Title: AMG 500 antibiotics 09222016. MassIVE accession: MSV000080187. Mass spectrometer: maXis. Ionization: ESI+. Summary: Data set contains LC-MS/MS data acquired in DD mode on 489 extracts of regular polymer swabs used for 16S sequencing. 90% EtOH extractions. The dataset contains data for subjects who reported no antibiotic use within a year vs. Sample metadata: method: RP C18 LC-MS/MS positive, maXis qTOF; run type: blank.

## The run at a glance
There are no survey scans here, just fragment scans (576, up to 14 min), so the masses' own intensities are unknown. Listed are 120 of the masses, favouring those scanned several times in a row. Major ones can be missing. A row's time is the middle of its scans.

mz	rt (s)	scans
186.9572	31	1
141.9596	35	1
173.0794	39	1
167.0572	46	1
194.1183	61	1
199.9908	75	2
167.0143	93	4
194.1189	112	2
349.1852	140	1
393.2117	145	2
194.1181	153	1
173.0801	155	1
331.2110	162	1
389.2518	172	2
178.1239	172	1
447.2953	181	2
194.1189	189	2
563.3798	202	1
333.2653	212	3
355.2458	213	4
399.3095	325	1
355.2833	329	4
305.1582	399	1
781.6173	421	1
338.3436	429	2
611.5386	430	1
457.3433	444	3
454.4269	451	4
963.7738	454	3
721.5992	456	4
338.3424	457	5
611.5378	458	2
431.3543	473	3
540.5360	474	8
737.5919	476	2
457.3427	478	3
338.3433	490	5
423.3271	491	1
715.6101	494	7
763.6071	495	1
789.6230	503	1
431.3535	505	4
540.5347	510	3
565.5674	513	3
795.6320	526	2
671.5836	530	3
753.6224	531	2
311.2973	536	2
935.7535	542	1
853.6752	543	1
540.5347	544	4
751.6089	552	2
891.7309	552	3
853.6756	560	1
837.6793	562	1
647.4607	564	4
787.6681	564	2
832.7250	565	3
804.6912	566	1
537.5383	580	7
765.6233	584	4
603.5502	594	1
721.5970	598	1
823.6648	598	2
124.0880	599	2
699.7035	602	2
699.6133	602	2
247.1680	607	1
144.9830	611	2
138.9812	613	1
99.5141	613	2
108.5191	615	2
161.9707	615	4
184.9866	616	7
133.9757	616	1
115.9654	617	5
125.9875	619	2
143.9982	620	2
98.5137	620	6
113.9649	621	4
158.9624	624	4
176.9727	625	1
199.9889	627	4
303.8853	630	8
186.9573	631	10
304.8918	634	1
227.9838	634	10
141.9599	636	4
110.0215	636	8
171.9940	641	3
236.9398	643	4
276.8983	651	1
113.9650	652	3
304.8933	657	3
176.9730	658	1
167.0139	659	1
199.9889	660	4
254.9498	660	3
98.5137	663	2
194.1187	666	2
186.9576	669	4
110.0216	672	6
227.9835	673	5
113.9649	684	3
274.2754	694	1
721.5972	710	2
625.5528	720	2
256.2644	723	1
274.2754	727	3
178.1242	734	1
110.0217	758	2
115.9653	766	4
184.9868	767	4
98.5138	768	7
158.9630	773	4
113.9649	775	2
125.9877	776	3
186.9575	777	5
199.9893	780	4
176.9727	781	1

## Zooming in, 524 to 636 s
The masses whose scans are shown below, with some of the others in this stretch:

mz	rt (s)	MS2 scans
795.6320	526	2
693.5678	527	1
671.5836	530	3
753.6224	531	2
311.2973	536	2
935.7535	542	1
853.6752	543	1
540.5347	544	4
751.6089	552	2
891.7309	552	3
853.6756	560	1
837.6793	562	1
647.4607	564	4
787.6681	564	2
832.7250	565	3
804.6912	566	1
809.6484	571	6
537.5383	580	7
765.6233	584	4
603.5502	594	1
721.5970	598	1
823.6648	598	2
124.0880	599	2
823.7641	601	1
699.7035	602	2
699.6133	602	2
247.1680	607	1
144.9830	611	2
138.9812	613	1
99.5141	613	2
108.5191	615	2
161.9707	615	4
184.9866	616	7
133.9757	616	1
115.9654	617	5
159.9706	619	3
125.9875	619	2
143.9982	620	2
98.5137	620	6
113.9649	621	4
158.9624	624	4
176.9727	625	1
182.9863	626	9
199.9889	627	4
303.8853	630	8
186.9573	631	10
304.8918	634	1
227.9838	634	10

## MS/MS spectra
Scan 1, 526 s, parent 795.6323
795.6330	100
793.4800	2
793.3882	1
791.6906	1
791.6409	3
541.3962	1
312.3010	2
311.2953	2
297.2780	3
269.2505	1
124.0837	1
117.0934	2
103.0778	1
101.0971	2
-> No confident match or formula.

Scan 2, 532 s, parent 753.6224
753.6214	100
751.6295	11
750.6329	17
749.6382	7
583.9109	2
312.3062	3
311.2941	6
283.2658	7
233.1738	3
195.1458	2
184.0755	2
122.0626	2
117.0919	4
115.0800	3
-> No annotation.

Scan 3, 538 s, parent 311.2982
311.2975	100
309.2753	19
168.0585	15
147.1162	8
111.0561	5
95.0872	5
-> No confident match or formula.

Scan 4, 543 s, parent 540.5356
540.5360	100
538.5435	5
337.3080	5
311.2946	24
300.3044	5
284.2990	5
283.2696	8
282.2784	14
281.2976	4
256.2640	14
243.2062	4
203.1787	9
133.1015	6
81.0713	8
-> Best ion formula, uncertain: C34H70NO3+.

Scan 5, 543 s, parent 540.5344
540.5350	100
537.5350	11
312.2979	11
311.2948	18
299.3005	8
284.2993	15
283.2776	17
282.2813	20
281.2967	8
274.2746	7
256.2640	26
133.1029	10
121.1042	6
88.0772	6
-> Best ion formula, uncertain: C34H70NO3+.

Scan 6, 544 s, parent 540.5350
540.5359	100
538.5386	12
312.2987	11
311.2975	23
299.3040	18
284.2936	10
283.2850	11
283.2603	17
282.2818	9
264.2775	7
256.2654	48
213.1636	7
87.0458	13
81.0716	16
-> Best ion formula, uncertain: C34H70NO3+. A better scan would help confirm this.

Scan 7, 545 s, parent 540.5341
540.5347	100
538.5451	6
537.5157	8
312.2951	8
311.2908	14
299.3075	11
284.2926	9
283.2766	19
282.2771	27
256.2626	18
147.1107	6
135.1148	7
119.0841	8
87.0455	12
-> Best ion formula, uncertain: C34H70NO3+. A better scan would help confirm this.

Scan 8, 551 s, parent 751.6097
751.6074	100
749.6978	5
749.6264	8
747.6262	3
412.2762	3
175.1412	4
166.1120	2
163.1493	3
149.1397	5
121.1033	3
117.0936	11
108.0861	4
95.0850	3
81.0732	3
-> Unassigned.

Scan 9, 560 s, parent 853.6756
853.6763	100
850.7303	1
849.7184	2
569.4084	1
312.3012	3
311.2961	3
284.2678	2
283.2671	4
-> Best ion formula, uncertain: C48H94NaO10+. This ion alone may not settle the call.

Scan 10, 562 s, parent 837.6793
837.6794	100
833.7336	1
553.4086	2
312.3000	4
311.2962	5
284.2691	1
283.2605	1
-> Best ion formula, uncertain: C48H94NaO9+. (p = 0.62).
Chance of each structure for C48H94O9 [M+Na]+: CCCCCCCCCCCCCCCCCC(=O)OCCOCCOCCOCCOCCOCCOC(=O)CCCCCCCCCCCCCCCCC, p=47% | not listed, p=53%
Annotated peaks: 311.2962 C20H39O2+ | 553.4086 C30H58NaO7+ | 837.6794 C48H94NaO9+ precursor

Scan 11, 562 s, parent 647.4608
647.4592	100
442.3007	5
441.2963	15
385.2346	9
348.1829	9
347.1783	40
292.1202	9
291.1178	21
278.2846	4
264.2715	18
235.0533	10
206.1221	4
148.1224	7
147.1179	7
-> [M+H]+ of C42H63O3P; best candidate, uncertain: Irgafos 168, CC(C)(C)c1ccc(OP(Oc2ccc(C(C)(C)C)cc2C(C)(C)C)Oc2ccc(C(C)(C)C)cc2C(C)(C)C)c(C(C)(C)C)c1. (p = 0.52). Likely class: Benzene and substituted derivatives.
Chance of each structure for C42H63O3P [M+H]+: Irgafos 168, CC(C)(C)c1ccc(OP(Oc2ccc(C(C)(C)C)cc2C(C)(C)C)Oc2ccc(C(C)(C)C)cc2C(C)(C)C)c(C(C)(C)C)c1, p=52% | not listed, p=48%
Annotated peaks: 291.1178 C23H15+ | 647.4592 C42H64O3P+ precursor

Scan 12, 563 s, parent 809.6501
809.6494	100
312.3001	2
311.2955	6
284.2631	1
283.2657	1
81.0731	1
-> [M+Na]+ of C46H90O9; a weak lead is CCCCCCCCCCCCCCCCCC(=O)OCCOCCOCCOCCOCCOCCOC(=O)CCCCCCCCCCCCCCC or something close to it. This ion alone may not settle the call. (p = 0.58).
Annotated peaks: 311.2955 C20H39O2+ | 809.6494 C46H90NaO9+ precursor

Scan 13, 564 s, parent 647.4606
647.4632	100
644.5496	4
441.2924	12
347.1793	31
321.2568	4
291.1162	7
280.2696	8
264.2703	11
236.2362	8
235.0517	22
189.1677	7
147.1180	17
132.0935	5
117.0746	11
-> Best ion formula, uncertain: C42H64O3P+. A better scan would help confirm this.

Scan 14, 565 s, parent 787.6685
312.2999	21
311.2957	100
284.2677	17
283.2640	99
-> [M+H]+ of C46H90O9; a weak lead is CCCCCCCCCCCCCCCCCC(=O)OCCOCCOCCOCCOCCOCCOC(=O)CCCCCCCCCCCCCCC or something close to it. (p = 0.65).
Annotated peaks: 283.2640 C18H35O2+ | 311.2957 C20H39O2+

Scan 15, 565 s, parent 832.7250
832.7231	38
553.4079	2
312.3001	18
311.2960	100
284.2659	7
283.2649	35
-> Best ion formula, uncertain: C48H98NO9+. (p = 0.52).
Chance of each structure for C48H94O9 [M+NH4]+: CCCCCCCCCCCCCCCCCC(=O)OCCOCCOCCOCCOCCOCCOC(=O)CCCCCCCCCCCCCCCCC, p=51% | not listed, p=49%
Annotated peaks: 311.2960 C20H39O2+ | 832.7231 C48H98NO9+ precursor

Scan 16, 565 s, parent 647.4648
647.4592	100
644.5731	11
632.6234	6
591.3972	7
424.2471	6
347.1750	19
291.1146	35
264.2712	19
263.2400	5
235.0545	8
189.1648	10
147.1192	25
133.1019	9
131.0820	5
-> Unassigned.

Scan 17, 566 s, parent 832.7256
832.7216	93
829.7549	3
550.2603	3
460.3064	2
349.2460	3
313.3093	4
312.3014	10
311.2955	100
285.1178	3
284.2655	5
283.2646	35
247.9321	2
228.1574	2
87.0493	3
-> Best ion formula, uncertain: C48H98NO9+. (p = 0.52).
Chance of each structure for C48H94O9 [M+NH4]+: CCCCCCCCCCCCCCCCCC(=O)OCCOCCOCCOCCOCCOCCOC(=O)CCCCCCCCCCCCCCCCC, p=51% | not listed, p=49%
Annotated peaks: 283.2646 C18H35O2+ | 311.2955 C20H39O2+ | 832.7216 C48H98NO9+ precursor

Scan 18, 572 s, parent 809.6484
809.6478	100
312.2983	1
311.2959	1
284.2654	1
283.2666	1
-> Best ion formula, uncertain: C46H90NaO9+. This ion alone may not settle the call.

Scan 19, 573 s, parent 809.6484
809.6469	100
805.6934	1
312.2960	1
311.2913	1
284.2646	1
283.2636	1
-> Best ion formula, uncertain: C46H90NaO9+. This ion alone may not settle the call.

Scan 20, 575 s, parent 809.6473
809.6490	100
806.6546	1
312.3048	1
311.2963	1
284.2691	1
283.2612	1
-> [M+Na]+ of C46H90O9; a weak lead is CCCCCCCCCCCCCCCCCC(=O)OCCOCCOCCOCCOCCOCCOC(=O)CCCCCCCCCCCCCCC or something close to it. This ion alone may not settle the call. (p = 0.56).
Annotated peaks: 283.2612 C18H35O2+ | 311.2963 C20H39O2+ | 809.6490 C46H90NaO9+ precursor

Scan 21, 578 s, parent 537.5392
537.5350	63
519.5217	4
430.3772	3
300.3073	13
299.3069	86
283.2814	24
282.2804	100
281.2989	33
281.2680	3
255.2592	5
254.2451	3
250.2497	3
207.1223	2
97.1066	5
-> [M+H]+ of C34H68N2O2; a weak lead is N-[2-(hexadecanoylamino)ethyl]hexadecanamide, CCCCCCCCCCCCCCCC(=O)NCCNC(=O)CCCCCCCCCCCCCCC or something close to it. (p = 0.60). Likely class: Fatty Acyls. A better scan would help confirm this.
Annotated peaks: 282.2804 C18H36NO+ | 299.3069 C18H39N2O+ | 519.5217 C34H67N2O+ (H2O lost) | 537.5350 C34H69N2O2+ precursor

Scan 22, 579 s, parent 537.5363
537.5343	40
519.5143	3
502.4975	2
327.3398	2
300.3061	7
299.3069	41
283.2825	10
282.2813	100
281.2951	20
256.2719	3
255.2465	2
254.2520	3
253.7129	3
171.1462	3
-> The ion is C34H69N2O2+. A better scan would help confirm this.

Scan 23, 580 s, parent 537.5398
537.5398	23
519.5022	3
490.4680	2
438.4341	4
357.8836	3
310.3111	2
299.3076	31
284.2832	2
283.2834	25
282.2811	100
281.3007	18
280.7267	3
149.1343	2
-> The ion is C34H69N2O2+.

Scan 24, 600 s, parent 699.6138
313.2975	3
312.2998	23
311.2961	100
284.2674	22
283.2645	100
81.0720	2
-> The ion is C42H83O7+. (p = 0.97).
Annotated peaks: 283.2645 C18H35O2+ | 311.2961 C20H39O2+

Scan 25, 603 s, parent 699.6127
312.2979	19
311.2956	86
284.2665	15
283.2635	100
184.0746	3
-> The ion is C42H83O7+. (p = 0.97).
Annotated peaks: 283.2635 C18H35O2+ | 311.2956 C20H39O2+

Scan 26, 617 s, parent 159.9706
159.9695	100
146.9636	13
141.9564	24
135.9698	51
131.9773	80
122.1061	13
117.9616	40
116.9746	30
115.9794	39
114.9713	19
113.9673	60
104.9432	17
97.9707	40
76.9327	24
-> Best ion formula, uncertain: C4H2NO4S+. A better scan would help confirm this.

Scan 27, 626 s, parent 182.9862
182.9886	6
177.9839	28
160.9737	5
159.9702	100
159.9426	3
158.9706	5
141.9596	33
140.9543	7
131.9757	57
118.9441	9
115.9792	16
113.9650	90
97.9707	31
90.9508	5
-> Likely inorganic or metal-containing ion. (p = 0.80)

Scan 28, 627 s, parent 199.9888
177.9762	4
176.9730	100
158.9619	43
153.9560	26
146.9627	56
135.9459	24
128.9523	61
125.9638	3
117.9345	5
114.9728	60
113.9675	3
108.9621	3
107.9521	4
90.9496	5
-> Likely inorganic or metal-containing ion. (p = 0.80)

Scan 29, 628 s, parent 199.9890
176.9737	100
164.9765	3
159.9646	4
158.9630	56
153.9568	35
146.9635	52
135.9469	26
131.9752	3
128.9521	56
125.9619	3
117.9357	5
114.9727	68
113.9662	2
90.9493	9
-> Likely inorganic or metal-containing ion. (p = 0.80)

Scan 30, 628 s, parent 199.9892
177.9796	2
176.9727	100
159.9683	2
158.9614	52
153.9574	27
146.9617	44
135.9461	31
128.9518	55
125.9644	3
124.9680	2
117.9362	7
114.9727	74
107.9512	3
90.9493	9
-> Likely inorganic or metal-containing ion. (p = 0.80)

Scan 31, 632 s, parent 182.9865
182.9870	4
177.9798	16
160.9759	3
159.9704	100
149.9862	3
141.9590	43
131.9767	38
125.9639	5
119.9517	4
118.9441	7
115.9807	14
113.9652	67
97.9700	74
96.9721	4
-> Likely inorganic or metal-containing ion. (p = 0.80)

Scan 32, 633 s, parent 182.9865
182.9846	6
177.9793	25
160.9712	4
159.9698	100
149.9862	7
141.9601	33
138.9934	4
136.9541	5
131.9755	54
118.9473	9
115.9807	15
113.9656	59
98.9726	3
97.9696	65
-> Likely inorganic or metal-containing ion. (p = 0.80)

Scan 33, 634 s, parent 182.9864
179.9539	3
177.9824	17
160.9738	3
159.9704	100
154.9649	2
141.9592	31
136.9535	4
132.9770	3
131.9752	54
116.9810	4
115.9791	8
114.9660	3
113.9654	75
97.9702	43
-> Likely inorganic or metal-containing ion. (p = 0.80)

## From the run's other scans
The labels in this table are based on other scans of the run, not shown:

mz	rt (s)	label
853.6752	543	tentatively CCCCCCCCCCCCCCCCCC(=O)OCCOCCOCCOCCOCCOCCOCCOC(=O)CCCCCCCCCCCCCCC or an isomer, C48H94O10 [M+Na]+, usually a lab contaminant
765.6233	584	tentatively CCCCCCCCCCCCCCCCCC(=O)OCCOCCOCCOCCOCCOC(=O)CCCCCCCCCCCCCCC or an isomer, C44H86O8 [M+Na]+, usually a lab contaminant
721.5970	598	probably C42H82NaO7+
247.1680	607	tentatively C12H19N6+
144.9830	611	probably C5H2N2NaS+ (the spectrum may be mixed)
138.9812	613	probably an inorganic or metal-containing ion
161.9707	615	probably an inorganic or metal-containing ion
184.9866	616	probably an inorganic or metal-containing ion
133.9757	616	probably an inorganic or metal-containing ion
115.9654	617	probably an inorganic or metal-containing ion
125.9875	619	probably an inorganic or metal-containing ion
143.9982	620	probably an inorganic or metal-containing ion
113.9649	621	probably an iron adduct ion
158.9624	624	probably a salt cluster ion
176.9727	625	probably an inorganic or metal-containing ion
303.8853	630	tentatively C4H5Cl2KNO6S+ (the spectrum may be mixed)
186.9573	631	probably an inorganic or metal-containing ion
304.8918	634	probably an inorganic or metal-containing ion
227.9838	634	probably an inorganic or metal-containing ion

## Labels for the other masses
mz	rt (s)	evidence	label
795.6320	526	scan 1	unlabelled
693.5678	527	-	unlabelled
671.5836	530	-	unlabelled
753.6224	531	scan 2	unlabelled
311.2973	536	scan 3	unlabelled
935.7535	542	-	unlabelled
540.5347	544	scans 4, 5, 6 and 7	tentatively C34H70NO3+
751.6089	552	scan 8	unlabelled
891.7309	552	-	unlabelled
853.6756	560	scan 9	tentatively C48H94NaO10+
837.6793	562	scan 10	tentatively C48H94NaO9+
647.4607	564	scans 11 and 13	tentatively Irgafos 168, C42H63O3P [M+H]+, usually a lab contaminant
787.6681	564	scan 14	tentatively CCCCCCCCCCCCCCCCCC(=O)OCCOCCOCCOCCOCCOCCOC(=O)CCCCCCCCCCCCCCC or an isomer, C46H90O9 [M+H]+, usually a lab contaminant
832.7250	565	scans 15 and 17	tentatively C48H98NO9+
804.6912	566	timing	probably [M+NH4]+ of the molecule that gives 787.6681 (C46H90O9), usually a lab contaminant
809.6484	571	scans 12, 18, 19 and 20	tentatively CCCCCCCCCCCCCCCCCC(=O)OCCOCCOCCOCCOCCOCCOC(=O)CCCCCCCCCCCCCCC or an isomer, C46H90O9 [M+Na]+, usually a lab contaminant
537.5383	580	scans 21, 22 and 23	tentatively N-[2-(hexadecanoylamino)ethyl]hexadecanamide or an isomer, C34H68N2O2 [M+H]+, usually a lab contaminant
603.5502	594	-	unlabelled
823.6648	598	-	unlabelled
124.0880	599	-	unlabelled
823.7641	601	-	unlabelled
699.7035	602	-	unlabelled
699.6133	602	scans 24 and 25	C42H83O7+
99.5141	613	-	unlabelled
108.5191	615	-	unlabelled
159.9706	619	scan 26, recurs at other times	tentatively C4H2NO4S+ (perhaps background, or a peak's tail)
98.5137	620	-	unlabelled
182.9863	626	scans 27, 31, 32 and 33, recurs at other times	probably an inorganic or metal-containing ion (perhaps background, or a peak's tail)
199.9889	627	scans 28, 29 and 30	probably an inorganic or metal-containing ion

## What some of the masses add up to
- At 564 s, 2 masses probably come from one molecule, tentatively CCCCCCCCCCCCCCCCCC(=O)OCCOCCOCCOCCOCCOCCOC(=O)CCCCCCCCCCCCCCC or an isomer (C46H90O9), usually a lab contaminant: 787.6681 [M+H]+ and 804.6912 [M+NH4]+.